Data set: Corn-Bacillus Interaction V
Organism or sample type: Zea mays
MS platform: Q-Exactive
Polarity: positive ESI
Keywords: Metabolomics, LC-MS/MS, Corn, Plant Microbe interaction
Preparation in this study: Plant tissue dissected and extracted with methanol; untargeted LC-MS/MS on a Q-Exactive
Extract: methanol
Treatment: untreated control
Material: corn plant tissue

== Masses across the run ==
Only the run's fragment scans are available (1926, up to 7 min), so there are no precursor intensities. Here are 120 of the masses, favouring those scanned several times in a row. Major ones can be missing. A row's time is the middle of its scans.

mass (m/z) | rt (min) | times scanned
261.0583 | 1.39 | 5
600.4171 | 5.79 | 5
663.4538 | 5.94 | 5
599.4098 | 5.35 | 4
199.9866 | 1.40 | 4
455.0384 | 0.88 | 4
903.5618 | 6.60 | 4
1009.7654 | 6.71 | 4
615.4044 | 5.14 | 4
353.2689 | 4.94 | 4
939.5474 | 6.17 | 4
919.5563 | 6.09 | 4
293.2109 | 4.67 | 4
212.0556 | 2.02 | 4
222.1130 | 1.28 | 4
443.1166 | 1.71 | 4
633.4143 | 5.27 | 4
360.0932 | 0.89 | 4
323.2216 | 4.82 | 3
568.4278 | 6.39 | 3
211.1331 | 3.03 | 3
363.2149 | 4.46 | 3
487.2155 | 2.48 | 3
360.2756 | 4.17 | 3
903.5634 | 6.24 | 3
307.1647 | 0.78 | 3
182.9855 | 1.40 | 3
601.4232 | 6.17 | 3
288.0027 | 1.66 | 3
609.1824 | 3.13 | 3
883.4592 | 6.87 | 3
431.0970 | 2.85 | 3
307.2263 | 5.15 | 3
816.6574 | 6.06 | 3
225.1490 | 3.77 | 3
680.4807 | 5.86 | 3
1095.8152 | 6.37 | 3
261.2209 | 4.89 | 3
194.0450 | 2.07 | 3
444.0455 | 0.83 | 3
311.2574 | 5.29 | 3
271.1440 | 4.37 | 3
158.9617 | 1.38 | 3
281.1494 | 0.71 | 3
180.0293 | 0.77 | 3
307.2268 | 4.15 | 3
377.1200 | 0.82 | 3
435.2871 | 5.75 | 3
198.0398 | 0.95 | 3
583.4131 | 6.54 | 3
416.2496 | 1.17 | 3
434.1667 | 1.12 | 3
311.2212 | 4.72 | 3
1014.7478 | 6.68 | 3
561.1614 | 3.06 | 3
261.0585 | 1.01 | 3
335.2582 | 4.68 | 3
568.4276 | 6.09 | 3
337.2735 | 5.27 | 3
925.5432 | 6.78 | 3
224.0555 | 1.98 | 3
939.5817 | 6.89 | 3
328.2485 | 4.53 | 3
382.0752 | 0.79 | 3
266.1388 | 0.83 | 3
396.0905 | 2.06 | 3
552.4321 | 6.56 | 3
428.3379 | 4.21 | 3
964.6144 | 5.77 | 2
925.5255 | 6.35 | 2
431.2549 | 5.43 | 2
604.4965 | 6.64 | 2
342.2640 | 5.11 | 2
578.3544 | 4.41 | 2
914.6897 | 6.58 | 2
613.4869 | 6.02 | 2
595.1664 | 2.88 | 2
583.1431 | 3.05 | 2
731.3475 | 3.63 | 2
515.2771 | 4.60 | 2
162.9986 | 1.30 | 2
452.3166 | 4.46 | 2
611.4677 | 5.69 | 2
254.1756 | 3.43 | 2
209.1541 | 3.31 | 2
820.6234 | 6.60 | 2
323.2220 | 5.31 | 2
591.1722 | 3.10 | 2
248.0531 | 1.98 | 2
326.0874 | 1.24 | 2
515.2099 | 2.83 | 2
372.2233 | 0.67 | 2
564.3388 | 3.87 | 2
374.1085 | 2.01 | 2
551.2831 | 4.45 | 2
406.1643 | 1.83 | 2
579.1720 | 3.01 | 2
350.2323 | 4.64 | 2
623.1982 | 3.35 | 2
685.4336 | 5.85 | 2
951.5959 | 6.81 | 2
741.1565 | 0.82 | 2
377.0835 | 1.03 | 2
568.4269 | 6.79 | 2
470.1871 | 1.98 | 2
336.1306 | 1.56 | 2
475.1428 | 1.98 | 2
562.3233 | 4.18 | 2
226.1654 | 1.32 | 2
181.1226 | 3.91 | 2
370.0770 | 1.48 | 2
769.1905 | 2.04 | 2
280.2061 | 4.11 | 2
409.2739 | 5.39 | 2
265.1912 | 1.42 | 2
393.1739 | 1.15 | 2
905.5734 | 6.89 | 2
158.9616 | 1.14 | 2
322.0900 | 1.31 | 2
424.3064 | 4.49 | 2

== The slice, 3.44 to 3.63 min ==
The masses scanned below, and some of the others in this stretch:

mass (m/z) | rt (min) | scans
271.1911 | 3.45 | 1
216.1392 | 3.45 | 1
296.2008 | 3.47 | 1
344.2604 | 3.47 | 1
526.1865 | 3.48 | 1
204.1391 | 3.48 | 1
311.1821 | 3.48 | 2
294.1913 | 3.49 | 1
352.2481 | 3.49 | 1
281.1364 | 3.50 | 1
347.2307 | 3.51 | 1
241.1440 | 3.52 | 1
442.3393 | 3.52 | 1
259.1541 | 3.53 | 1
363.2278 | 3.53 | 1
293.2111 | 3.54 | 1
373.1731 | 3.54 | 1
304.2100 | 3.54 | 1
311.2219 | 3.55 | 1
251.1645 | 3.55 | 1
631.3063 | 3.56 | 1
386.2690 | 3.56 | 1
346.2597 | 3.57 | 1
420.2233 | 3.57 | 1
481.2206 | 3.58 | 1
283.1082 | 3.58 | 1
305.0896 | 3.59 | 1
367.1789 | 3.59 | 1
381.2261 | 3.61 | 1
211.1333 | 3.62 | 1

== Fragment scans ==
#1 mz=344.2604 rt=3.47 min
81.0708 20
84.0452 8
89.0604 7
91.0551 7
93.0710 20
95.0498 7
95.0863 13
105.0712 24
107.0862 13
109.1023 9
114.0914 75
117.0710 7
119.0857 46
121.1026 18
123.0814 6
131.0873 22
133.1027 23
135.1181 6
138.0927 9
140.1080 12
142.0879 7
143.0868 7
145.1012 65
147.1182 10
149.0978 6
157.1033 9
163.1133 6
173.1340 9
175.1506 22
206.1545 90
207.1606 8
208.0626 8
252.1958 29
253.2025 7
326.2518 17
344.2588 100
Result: Ion formula probably C22H34NO2+.
Fragment ions:
  81.0708 C6H9+
  84.0452 C4H6NO+
  91.0551 C7H7+
  95.0498 C6H7O+
  95.0863 C7H11+
  107.0862 C8H11+
  114.0914 C6H12NO+
  117.0710 C9H9+
  119.0857 C9H11+
  123.0814 C8H11O+
  140.1080 C8H14NO+
  145.1012 C11H13+
  206.1545 C13H20NO+
  252.1958 C15H26NO2+ (C7H8 lost)
  344.2588 C22H34NO2+ precursor

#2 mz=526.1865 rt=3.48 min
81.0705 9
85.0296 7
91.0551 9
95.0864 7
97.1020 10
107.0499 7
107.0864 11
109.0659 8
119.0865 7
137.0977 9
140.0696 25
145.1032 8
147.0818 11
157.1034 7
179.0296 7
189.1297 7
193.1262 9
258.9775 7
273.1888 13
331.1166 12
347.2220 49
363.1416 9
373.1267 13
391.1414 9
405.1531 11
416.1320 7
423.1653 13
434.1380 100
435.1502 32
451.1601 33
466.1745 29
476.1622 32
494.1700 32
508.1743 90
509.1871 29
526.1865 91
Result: Mass differences fit H2O to 508.1743. Fragments with one fitting formula: 119.0865 C9H11+, 107.0864 C8H11+, 107.0499 C7H7O+, 97.1020 C7H13+, 95.0864 C7H11+, 91.0551 C7H7+, 81.0705 C6H9+.

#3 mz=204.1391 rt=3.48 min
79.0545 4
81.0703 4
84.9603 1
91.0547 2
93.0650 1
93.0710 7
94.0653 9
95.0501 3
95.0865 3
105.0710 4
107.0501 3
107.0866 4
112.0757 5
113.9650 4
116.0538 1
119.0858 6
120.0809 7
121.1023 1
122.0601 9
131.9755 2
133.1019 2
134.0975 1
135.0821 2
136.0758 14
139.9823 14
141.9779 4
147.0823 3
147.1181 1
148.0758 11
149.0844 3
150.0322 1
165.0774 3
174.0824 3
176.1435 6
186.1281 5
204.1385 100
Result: Ion formula probably C13H18NO+. The call may need more than this one scan.
Fragment ions:
  79.0545 C6H7+
  81.0703 C6H9+
  91.0547 C7H7+
  94.0653 C6H8N+
  95.0501 C6H7O+
  95.0865 C7H11+
  107.0501 C7H7O+ (C6H11N lost)
  112.0757 C6H10NO+ (C7H8 lost)
  119.0858 C9H11+ (C4H7NO lost)
  120.0809 C8H10N+ (C5H8O lost)
  122.0601 C7H8NO+ (C6H10 lost)
  133.1019 C10H13+ (C3H5NO lost)
  134.0975 C9H12N+ (C4H6O lost)
  136.0758 C8H10NO+ (C5H8 lost)
  148.0758 C9H10NO+ (C4H8 lost)
  149.0844 C9H11NO+•
  176.1435 C12H18N+ (CO lost)
  186.1281 C13H16N+ (H2O lost)
  204.1385 C13H18NO+ precursor

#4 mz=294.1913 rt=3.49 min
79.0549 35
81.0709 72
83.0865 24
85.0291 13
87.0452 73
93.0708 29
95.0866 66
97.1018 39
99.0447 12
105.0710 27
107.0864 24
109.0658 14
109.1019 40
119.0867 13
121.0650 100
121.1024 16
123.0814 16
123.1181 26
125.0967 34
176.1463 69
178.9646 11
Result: Fragments with one fitting formula: 123.0814 C8H11O+, 109.1019 C8H13+, 107.0864 C8H11+, 97.1018 C7H13+, 93.0708 C7H9+, 85.0291 C4H5O2+, 79.0549 C6H7+.

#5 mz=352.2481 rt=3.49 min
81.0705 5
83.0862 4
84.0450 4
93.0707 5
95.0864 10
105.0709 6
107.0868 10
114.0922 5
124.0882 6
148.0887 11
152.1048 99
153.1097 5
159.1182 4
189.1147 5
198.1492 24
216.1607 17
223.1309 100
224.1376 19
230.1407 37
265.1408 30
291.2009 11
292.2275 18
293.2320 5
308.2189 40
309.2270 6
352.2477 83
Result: Ion formula C20H34NO4+; adduct and structure open. This scan alone may not settle the call.

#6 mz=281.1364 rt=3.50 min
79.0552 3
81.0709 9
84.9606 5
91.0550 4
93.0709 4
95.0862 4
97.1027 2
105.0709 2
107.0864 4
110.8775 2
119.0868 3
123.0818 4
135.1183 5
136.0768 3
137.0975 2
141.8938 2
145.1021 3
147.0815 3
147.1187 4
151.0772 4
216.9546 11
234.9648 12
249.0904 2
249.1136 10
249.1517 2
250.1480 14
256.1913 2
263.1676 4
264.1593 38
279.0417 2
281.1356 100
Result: Ion formula C13H22NaO5+; adduct and structure open. This scan alone may not settle the call.

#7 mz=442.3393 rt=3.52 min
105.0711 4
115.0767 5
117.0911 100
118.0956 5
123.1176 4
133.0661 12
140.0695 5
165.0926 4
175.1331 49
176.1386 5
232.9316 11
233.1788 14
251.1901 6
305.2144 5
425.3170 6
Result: [M+NH4]+ of C21H44O8; a weak lead is PPG (7), CC(O)COC(C)COC(C)COC(C)COC(C)COC(C)COC(C)CO or something close to it. Another ion of the same compound would help confirm this.
Fragment ions:
  117.0911 C6H13O2+
  123.1176 C9H15+
  175.1331 C9H19O3+
  233.1788 C15H23NO+•

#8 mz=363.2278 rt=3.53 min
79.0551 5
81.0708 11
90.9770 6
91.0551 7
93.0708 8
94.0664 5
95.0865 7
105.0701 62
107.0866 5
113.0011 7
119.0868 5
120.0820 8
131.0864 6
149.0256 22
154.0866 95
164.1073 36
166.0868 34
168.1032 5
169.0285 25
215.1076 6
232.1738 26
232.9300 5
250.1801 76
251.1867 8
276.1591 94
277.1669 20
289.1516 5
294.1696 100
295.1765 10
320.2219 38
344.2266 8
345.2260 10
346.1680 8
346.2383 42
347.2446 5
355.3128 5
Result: Mass differences fit HNCO to 320.2219. Ranked ion formulas (unconfirmed): C20H31N2O4+, score 0.54. The first would be C20H30N2O4 as [M+H]+. Under C20H31N2O4+: assigned product ions: 320.2219 C19H30NO3+, 294.1696 C16H24NO4+, 276.1591 C16H22NO3+, 250.1801 C15H24NO2+, 215.1076 C14H15O2+, 166.0868 C9H12NO2+, 164.1073 C10H14NO+, 154.0866 C8H12NO2+, 131.0864 C10H11+, 105.0701 C8H9+, 95.0865 C7H11+, 93.0708 C7H9+, 91.0551 C7H7+, 81.0708 C6H9+, 79.0551 C6H7+.

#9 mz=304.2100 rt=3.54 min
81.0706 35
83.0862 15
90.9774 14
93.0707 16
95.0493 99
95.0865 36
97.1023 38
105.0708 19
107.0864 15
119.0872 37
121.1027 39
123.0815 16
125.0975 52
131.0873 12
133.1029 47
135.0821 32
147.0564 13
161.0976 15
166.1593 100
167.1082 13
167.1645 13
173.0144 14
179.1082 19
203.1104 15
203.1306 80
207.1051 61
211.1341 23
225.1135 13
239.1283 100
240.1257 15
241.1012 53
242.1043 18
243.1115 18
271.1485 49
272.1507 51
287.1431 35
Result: Fragments with one fitting formula: 166.1593 C11H20N+, 107.0864 C8H11+, 105.0708 C8H9+, 95.0493 C6H7O+, 93.0707 C7H9+, 83.0862 C6H11+, 81.0706 C6H9+.

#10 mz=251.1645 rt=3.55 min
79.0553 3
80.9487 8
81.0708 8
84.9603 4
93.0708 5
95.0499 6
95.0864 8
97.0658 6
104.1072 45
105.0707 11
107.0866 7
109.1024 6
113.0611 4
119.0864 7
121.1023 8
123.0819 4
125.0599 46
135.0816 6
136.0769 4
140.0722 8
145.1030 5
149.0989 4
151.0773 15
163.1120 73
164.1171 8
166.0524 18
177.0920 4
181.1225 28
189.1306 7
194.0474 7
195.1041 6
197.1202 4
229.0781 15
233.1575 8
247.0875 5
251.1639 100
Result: Ion C15H23O3+, likely [M+H]+ of C15H22O3; structure open.
Fragment ions:
  81.0708 C6H9+
  93.0708 C7H9+
  95.0499 C6H7O+
  95.0864 C7H11+
  97.0658 C6H9O+
  105.0707 C8H9+
  107.0866 C8H11+
  119.0864 C9H11+
  125.0599 C7H9O2+
  163.1120 C11H15O+ (C4H8O2 lost)
  177.0920 C11H13O2+ (C4H10O lost)
  181.1225 C11H17O2+ (C4H6O lost)
  251.1639 C15H23O3+ precursor

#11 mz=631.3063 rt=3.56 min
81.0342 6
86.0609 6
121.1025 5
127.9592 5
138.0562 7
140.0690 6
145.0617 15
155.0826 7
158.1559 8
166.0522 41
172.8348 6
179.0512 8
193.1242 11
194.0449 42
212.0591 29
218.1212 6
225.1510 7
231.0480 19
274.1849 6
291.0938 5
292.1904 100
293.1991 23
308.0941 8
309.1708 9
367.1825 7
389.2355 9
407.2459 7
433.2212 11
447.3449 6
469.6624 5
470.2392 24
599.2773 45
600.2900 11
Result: Fragments with one fitting formula: 86.0609 C4H8NO+, 81.0342 C5H5O+.

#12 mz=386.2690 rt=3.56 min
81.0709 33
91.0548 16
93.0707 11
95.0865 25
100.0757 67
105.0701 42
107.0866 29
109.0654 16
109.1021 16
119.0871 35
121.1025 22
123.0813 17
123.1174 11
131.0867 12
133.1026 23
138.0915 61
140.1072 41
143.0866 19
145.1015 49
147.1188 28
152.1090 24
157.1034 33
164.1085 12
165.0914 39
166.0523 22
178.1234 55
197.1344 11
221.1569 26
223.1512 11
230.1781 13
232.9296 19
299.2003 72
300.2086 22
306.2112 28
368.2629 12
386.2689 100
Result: Ion formula probably C24H36NO3+.
Fragment ions:
  91.0548 C7H7+
  93.0707 C7H9+
  95.0865 C7H11+
  100.0757 C5H10NO+
  105.0701 C8H9+
  107.0866 C8H11+
  109.0654 C7H9O+
  109.1021 C8H13+
  123.0813 C8H11O+
  123.1174 C9H15+
  138.0915 C8H12NO+
  140.1072 C8H14NO+
  143.0866 C11H11+
  145.1015 C11H13+
  165.0914 C10H13O2+
  178.1234 C11H16NO+
  299.2003 C20H27O2+ (C4H9NO lost)
  300.2086 C20H28O2+•
  386.2689 C24H36NO3+ precursor

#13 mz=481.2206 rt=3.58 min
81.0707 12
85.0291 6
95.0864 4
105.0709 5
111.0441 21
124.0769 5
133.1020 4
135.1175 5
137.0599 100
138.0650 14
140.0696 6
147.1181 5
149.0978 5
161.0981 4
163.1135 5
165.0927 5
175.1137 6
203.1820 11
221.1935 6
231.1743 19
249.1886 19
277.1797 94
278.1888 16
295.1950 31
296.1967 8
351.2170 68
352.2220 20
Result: Fragments with one fitting formula: 135.1175 C10H15+, 111.0441 C6H7O2+, 85.0291 C4H5O2+, 81.0707 C6H9+.

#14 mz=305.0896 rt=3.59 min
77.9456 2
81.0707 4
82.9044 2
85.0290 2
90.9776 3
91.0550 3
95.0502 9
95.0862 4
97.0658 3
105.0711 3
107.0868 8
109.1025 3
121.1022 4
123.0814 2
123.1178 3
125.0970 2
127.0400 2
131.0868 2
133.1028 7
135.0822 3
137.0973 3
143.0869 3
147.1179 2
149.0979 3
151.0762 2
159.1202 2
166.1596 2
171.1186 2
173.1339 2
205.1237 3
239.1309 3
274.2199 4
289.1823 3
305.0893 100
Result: Ion formula probably C16H14N2NaO3+. This scan alone may not settle the call.

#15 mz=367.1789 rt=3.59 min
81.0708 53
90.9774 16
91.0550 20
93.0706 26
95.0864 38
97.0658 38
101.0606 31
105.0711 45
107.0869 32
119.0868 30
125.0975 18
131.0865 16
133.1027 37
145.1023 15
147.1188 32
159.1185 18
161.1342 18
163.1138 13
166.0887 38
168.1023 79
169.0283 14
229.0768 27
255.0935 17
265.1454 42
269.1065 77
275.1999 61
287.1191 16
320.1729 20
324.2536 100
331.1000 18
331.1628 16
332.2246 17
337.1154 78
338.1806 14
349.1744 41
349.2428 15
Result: Fragments with one fitting formula: 101.0606 C5H9O2+, 95.0864 C7H11+, 93.0706 C7H9+, 91.0550 C7H7+, 81.0708 C6H9+.

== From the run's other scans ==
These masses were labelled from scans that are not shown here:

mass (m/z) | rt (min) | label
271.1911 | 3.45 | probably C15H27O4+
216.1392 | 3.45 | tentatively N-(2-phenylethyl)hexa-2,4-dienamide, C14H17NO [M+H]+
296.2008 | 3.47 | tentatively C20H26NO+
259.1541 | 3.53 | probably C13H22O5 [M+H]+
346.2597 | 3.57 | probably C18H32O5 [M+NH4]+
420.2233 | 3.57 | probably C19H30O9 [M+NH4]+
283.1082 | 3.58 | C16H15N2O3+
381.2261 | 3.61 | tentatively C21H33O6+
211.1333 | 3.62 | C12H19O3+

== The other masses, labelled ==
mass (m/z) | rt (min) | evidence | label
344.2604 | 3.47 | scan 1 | tentatively C22H34NO2+
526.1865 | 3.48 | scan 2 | unknown
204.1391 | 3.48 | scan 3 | tentatively C13H18NO+
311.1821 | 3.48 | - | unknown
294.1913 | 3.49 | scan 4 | unknown
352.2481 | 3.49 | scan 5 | probably C20H34NO4+
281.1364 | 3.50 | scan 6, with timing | probably [M+Na]+ of the molecule that gives 259.1541 (C13H22O5)
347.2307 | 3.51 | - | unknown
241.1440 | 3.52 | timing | probably [M+H-H2O]+ of the molecule that gives 259.1541 (C13H22O5)
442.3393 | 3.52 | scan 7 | tentatively PPG (7) or an isomer, C21H44O8 [M+NH4]+, usually a lab contaminant
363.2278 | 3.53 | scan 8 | unknown
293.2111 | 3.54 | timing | probably [M+H-2H2O]+ of the molecule that gives 346.2597 (C18H32O5)
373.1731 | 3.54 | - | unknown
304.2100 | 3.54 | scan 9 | unknown
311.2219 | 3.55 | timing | probably [M+H-H2O]+ of the molecule that gives 346.2597 (C18H32O5)
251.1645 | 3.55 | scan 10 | probably C15H22O3 [M+H]+
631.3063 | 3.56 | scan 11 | unknown
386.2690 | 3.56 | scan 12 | tentatively C24H36NO3+
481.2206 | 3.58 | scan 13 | unknown
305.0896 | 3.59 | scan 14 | tentatively C16H14N2NaO3+
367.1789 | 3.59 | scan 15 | unknown

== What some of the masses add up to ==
- At 3.53 min, 3 masses probably come from one molecule, C13H22O5: 259.1541 [M+H]+, 281.1364 [M+Na]+ and 241.1440 [M+H-H2O]+.
- At 3.57 min, 3 masses probably come from one molecule, C18H32O5: 346.2597 [M+NH4]+, 311.2219 [M+H-H2O]+ and 293.2111 [M+H-2H2O]+.